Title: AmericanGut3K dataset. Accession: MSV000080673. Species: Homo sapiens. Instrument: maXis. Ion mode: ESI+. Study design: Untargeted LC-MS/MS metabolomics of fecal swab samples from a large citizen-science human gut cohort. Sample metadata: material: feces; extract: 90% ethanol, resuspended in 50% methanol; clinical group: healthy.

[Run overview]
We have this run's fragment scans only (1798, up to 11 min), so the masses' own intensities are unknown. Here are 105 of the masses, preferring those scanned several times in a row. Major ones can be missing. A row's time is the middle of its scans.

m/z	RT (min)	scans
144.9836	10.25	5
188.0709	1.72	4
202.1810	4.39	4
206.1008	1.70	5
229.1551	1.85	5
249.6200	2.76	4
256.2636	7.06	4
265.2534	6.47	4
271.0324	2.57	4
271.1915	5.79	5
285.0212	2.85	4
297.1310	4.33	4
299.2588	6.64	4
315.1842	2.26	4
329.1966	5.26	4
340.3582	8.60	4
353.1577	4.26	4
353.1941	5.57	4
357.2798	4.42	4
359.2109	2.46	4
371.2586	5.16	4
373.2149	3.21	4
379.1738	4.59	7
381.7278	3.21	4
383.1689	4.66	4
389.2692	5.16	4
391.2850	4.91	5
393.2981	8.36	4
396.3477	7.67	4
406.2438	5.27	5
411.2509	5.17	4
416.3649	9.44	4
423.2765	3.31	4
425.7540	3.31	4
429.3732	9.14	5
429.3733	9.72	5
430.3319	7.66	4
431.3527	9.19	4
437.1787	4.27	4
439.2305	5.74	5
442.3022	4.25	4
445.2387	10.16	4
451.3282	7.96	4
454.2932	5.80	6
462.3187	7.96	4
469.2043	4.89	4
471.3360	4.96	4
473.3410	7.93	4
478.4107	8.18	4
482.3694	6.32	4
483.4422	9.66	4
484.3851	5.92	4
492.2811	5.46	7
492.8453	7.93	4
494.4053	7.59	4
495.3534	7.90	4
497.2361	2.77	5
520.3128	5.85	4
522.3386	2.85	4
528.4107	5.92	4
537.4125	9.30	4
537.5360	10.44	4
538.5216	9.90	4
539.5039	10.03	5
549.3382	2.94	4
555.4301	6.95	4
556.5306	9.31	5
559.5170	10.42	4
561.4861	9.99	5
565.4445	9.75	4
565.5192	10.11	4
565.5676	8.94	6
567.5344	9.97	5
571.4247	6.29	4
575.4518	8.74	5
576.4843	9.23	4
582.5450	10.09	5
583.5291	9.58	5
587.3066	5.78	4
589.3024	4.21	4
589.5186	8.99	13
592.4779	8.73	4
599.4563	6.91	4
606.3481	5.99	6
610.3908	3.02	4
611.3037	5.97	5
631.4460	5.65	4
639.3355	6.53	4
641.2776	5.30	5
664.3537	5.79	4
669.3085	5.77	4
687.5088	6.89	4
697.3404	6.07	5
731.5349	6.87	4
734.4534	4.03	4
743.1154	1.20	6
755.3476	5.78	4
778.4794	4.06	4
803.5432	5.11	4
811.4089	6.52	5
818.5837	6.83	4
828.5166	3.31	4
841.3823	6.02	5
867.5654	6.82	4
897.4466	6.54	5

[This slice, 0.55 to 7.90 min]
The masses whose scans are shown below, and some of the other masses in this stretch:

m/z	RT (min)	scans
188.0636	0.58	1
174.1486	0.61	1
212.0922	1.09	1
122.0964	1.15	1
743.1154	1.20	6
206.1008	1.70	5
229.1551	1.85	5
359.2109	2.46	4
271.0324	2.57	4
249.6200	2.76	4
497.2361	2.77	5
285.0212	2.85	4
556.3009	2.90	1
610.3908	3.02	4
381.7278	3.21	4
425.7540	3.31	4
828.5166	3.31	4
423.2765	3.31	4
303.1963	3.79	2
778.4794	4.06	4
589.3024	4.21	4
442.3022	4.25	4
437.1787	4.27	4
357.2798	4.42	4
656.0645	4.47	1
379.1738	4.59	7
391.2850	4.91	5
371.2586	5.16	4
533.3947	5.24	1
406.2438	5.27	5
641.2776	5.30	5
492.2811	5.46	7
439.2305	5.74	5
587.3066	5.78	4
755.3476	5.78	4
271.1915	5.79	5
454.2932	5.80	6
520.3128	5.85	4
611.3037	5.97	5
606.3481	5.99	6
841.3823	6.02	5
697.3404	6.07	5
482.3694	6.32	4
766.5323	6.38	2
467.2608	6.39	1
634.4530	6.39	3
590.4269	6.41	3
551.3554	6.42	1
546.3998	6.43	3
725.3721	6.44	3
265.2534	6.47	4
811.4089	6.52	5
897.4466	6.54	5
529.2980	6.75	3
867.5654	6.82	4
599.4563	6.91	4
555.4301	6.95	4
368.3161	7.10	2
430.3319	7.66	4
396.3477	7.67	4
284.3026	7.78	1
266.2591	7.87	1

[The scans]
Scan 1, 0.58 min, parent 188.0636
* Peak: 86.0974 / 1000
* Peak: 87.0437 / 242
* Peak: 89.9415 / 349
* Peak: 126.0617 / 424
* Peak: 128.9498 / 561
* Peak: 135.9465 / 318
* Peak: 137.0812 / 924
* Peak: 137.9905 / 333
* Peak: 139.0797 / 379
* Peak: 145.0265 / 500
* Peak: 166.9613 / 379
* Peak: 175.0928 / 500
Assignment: Unassigned.

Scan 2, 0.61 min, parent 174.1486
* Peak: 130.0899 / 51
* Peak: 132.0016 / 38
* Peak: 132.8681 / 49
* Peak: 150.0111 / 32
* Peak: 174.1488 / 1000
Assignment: Ion formula probably C9H20NO2+.

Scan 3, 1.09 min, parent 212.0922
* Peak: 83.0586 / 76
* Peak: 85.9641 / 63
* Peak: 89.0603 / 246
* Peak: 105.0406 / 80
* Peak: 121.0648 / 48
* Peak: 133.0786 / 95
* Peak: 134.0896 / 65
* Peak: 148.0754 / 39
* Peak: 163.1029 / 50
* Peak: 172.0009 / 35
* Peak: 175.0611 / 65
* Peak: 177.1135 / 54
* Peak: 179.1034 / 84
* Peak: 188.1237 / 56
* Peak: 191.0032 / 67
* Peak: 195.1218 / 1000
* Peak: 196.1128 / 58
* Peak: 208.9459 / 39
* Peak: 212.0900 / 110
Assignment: Ion formula probably C10H14NO4+. Another ion of the same compound would help confirm this. Much of the strong signal is not assigned to this ion.

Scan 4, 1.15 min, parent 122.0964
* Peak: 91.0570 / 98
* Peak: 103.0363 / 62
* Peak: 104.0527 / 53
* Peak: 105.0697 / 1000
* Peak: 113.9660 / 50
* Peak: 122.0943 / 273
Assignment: Composition C8H12N+; not identified further. (p = 1.00).
Peak assignments: 105.0697 C8H9+ loss of NH3

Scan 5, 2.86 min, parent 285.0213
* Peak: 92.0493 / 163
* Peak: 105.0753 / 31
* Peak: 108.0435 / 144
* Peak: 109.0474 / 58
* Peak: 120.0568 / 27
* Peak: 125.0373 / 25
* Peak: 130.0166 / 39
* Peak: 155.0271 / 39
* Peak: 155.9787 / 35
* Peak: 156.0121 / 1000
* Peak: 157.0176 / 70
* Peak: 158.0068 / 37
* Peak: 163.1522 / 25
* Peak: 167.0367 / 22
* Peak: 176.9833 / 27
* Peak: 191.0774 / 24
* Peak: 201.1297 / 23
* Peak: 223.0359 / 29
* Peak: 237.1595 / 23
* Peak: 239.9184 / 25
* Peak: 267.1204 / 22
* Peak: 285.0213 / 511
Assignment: Composition C10H10ClN4O2S+; not identified further. (p = 1.00).
Peak assignments: 92.0493 C6H6N+ loss of C4H4ClN3O2S | 108.0435 C4H4N4+• | 156.0121 C6H6NO2S+ loss of C4H4ClN3 | 285.0213 precursor

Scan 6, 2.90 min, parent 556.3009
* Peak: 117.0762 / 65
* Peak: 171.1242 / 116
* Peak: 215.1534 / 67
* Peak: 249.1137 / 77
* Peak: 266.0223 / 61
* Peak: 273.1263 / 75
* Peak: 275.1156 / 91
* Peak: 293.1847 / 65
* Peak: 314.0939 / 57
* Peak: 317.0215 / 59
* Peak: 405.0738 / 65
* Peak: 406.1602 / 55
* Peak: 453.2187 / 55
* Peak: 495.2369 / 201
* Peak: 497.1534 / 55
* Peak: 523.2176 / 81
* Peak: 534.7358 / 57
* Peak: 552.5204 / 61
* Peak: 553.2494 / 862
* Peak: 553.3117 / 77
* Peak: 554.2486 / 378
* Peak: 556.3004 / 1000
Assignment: Fragments with one fitting formula: 171.1242 C7H15N4O+.

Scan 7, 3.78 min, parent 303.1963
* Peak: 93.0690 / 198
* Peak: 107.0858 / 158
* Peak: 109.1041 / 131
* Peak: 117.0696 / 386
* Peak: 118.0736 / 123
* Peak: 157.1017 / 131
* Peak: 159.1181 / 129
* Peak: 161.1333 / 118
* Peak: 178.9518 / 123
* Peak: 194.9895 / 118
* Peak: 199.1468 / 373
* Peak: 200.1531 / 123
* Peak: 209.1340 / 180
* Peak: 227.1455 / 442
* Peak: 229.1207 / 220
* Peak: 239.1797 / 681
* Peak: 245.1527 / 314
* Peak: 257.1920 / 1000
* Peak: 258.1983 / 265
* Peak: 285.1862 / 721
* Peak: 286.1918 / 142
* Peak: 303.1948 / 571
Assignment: Composition C19H27O3+; not identified further. (p = 1.00).
Peak assignments: 107.0858 C8H11+ loss of C11H16O3 | 117.0696 C9H9+ loss of C10H18O3 | 157.1017 C12H13+ loss of C7H14O3 | 159.1181 C12H15+ loss of C7H12O3 | 161.1333 C12H17+ loss of C7H10O3 | 209.1340 C16H17+ | 239.1797 C18H23+ loss of CH2O2 + H2O | 257.1920 C18H25O+ loss of CH2O2 | 285.1862 C19H25O2+ loss of H2O | 303.1948 precursor

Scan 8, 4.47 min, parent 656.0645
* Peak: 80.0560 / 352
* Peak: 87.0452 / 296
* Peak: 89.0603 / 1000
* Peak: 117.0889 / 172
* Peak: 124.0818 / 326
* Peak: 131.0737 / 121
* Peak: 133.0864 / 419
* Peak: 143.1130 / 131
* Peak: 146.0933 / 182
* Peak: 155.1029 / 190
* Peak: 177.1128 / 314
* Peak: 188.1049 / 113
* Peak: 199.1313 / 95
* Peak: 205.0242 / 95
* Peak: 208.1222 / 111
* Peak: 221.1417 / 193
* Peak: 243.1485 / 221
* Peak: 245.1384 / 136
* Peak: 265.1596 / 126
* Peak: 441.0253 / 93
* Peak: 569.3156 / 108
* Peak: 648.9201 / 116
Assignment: Fragments with one fitting formula: 89.0603 C4H9O2+. Possible markers: 89.0603 (polyethylene glycol unit).

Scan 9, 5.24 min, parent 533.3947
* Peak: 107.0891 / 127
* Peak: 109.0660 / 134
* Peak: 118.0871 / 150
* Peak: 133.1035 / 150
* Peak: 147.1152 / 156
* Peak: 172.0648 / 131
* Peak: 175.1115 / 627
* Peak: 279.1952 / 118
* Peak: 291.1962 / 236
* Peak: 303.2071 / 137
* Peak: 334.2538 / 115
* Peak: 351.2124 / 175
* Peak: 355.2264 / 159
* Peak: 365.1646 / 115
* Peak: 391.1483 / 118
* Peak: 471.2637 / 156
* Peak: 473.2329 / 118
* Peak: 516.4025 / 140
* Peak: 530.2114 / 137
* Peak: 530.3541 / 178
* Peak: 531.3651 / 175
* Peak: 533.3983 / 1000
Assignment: Fragments with one fitting formula: 118.0871 C5H12NO2+, 109.0660 C7H9O+.

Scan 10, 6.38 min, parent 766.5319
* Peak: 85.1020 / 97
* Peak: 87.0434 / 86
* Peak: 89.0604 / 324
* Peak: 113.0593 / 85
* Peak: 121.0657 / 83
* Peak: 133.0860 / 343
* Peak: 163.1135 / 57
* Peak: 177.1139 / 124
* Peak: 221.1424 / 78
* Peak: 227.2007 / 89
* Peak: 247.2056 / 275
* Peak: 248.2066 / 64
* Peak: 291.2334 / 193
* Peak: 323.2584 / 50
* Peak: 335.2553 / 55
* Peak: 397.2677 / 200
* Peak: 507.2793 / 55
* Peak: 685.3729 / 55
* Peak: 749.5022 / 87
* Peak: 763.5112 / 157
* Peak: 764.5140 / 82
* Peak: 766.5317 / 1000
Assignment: Ion formula probably C39H76NO13+. (p = 0.51).
Peak assignments: 85.1020 C6H13+ | 87.0434 C4H7O2+ | 89.0604 C4H9O2+ | 113.0593 C6H9O2+ | 121.0657 C8H9O+ | 221.1424 C13H19NO2+• | 227.2007 C14H27O2+ | 247.2056 C17H27O+ | 291.2334 C19H31O2+ | 323.2584 C20H35O3+ | 507.2793 C24H43O11+ | 766.5317 precursor

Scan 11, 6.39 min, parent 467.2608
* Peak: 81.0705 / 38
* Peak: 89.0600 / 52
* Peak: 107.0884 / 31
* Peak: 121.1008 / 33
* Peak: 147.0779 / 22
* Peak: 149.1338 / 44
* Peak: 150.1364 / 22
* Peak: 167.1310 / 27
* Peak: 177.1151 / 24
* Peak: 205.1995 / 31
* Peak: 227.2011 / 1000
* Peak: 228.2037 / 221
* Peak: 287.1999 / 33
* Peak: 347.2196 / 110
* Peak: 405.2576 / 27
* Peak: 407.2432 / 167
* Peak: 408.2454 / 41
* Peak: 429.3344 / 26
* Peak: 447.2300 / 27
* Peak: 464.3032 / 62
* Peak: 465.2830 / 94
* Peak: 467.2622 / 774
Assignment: Likely formula C23H40O8 ([M+Na]+, ion C23H40NaO8+). (p = 0.83).
Peak assignments: 89.0600 C4H9O2+ | 149.1338 C11H17+ | 227.2011 C14H27O2+ | 347.2196 C19H32NaO4+ loss of C4H8O4 | 467.2622 precursor

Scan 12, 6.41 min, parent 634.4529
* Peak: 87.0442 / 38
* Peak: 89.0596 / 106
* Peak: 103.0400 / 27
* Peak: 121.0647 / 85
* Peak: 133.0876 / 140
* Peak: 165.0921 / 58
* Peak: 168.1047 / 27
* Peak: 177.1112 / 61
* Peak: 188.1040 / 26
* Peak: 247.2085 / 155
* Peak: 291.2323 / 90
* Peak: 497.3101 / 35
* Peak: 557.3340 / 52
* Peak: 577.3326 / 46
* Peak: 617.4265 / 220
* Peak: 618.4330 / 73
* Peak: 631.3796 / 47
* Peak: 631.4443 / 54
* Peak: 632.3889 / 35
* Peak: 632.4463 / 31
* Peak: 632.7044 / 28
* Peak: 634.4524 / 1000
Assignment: Composition C33H64NO10+; not identified further. This scan alone may not settle the call.

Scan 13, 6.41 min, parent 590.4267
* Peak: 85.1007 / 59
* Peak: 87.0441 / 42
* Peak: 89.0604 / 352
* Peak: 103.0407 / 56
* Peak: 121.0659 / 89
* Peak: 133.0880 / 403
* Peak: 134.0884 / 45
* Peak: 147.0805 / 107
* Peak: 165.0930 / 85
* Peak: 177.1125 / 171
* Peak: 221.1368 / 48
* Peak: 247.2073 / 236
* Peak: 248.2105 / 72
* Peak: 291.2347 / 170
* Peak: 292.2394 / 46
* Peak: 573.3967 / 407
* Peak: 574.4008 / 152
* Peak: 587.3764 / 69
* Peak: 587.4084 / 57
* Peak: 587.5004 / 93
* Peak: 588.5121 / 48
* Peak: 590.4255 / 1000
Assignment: Composition C31H60NO9+; not identified further. This scan alone may not settle the call.

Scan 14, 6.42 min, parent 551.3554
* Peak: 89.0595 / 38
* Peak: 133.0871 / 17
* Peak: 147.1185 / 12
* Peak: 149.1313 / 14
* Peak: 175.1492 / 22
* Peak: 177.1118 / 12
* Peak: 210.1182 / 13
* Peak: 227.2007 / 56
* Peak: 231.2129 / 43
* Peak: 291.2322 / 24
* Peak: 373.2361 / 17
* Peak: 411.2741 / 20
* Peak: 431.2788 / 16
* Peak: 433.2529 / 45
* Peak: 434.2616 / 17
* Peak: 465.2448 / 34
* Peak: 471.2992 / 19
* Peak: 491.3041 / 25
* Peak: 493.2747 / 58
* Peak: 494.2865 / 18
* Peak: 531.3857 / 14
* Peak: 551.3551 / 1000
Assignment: Composition C29H52NaO8+; not identified further. Another ion of the same compound would help confirm this.

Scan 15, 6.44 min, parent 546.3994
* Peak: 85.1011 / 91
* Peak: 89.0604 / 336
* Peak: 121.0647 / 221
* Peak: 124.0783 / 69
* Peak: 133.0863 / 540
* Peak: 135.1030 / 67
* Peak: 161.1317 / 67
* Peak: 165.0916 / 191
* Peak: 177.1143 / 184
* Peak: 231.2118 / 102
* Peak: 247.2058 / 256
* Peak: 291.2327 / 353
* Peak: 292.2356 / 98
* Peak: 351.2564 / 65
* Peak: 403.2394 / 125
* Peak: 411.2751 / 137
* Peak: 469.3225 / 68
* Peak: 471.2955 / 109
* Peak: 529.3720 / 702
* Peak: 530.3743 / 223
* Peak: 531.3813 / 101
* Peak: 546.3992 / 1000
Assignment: Composition C29H56NO8+; not identified further. This scan alone may not settle the call. (p = 0.97).
Peak assignments: 85.1011 C6H13+ | 121.0647 C8H9O+ | 165.0916 C10H13O2+ | 231.2118 C17H27+ | 247.2058 C17H27O+ | 291.2327 C19H31O2+ | 546.3992 precursor

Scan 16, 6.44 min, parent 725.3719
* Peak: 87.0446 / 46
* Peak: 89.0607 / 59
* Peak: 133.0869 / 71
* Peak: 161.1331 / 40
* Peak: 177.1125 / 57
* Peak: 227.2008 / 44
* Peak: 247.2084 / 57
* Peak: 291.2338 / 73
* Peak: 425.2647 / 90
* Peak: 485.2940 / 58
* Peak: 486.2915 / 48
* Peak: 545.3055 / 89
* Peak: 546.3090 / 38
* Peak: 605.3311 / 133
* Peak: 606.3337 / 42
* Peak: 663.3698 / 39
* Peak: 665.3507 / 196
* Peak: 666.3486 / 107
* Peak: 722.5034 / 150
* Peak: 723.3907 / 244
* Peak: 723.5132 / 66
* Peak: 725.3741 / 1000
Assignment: Ion formula probably C35H58NaO14+. This scan alone may not settle the call.

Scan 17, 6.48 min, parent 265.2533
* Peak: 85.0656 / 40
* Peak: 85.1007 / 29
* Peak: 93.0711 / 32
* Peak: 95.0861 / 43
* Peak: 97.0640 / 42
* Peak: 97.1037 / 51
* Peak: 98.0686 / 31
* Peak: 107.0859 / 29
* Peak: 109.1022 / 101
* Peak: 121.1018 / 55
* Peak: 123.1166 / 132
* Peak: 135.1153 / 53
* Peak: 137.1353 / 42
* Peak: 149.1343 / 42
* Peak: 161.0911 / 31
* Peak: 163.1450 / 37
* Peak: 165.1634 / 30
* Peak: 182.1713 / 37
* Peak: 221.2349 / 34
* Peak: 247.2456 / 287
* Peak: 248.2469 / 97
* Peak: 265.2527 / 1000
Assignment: Composition C18H33O+; not identified further.

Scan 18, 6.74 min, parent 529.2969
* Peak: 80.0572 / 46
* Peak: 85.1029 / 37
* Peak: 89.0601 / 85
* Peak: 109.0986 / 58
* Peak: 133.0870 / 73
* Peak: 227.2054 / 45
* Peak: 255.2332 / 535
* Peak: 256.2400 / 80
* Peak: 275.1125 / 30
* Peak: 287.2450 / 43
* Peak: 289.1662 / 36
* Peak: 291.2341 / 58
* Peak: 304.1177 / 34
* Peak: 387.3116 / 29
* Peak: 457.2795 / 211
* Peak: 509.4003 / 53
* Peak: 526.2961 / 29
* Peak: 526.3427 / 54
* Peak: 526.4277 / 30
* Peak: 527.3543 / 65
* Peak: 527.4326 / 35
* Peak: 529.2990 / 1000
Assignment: Fragments with one fitting formula: 89.0601 C4H9O2+. Possible markers: 89.0601 (polyethylene glycol unit).

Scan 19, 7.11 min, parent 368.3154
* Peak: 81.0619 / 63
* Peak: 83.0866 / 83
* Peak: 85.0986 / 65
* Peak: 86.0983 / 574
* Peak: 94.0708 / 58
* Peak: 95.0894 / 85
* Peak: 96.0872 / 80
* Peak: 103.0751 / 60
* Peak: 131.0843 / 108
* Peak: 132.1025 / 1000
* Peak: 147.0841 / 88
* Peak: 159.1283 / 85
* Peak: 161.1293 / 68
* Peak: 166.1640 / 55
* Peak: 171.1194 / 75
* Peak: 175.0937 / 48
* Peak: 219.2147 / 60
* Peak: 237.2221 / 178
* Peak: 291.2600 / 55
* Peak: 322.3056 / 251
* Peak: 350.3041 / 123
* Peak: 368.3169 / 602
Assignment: Likely formula C22H41NO3 ([M+H]+, ion C22H42NO3+). (p = 0.91).
Peak assignments: 83.0866 C6H11+ | 103.0751 C5H11O2+ | 132.1025 C6H14NO2+ | 237.2221 C16H29O+ loss of C6H13NO2 | 368.3169 precursor

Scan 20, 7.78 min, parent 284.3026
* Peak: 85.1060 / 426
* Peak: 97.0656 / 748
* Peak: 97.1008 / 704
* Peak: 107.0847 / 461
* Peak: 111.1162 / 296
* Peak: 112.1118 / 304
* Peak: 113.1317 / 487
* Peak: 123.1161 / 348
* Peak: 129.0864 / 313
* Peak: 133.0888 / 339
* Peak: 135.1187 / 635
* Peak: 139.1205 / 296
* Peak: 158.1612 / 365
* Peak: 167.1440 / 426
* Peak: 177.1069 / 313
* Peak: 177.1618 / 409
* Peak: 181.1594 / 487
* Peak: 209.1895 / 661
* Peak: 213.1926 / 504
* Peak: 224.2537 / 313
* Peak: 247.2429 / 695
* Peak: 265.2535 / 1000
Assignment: Unassigned.

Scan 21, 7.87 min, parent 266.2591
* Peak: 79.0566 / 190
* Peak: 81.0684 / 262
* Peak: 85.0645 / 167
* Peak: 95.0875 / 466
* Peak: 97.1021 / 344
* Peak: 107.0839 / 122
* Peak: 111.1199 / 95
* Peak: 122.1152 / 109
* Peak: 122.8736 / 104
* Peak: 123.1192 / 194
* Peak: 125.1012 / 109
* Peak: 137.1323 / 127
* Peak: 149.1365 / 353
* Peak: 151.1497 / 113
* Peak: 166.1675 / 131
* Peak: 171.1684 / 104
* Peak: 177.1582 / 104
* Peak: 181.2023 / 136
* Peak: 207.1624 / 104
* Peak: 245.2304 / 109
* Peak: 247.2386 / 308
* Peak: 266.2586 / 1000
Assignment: Fragments with one fitting formula: 137.1323 C10H17+, 97.1021 C7H13+.

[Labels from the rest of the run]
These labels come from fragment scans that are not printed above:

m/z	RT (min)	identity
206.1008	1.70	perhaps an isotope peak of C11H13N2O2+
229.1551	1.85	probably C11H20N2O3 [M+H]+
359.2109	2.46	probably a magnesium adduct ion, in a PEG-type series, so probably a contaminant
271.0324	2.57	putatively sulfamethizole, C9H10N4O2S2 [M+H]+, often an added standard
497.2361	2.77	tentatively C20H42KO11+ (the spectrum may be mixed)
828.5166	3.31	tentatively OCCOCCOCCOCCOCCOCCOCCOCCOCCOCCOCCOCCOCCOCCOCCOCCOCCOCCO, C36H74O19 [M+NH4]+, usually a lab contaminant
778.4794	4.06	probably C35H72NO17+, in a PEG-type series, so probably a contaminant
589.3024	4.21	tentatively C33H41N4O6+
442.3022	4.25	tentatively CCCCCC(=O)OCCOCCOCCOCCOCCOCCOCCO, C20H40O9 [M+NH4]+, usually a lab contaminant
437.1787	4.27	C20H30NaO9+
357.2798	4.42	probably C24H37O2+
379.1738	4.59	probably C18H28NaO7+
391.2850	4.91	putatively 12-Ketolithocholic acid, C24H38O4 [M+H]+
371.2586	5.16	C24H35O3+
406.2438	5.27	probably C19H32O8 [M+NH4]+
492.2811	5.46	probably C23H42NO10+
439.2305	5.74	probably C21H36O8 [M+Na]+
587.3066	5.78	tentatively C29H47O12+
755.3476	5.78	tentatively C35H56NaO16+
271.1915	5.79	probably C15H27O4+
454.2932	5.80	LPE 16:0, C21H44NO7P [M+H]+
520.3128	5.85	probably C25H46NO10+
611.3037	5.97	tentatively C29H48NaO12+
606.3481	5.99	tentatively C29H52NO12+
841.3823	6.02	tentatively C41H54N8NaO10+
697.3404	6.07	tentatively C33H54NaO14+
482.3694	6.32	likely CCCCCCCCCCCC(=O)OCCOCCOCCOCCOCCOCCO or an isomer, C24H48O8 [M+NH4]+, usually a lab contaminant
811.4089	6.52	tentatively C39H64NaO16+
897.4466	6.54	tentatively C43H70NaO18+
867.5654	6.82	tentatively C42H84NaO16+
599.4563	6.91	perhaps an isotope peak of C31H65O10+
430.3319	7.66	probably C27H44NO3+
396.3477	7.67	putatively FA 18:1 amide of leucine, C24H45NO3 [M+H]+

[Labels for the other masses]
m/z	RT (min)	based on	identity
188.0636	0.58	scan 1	unassigned
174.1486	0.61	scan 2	tentatively C9H20NO2+
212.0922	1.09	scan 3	tentatively C10H14NO4+ (the spectrum may be mixed)
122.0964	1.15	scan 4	C8H12N+
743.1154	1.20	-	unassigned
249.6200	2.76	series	likely an ethoxylated polymer, one of a series with steps of C2H4O
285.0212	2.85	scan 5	C10H10ClN4O2S+
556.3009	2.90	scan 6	unassigned
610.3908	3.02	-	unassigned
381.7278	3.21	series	likely an ethoxylated polymer, one of a series with steps of C2H4O
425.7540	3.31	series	likely an ethoxylated polymer, one of a series with steps of C2H4O
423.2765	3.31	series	likely an ethoxylated polymer, one of a series with steps of C2H4O
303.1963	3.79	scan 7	C19H27O3+
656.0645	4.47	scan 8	unassigned
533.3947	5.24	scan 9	unassigned
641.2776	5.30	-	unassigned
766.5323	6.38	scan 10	tentatively C39H76NO13+, in a PEG-type series, so probably a contaminant
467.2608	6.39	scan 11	probably C23H40O8 [M+Na]+
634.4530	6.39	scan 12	probably C33H64NO10+, in a PEG-type series, so probably a contaminant
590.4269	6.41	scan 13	probably C31H60NO9+, in a PEG-type series, so probably a contaminant
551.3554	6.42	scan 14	probably C29H52NaO8+
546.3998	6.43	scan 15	probably C29H56NO8+, in a PEG-type series, so probably a contaminant
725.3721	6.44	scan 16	tentatively C35H58NaO14+
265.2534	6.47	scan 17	probably C18H33O+
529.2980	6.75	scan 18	unassigned
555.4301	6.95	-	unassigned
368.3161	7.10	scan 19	probably C22H41NO3 [M+H]+
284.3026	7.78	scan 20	unassigned
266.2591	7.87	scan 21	unassigned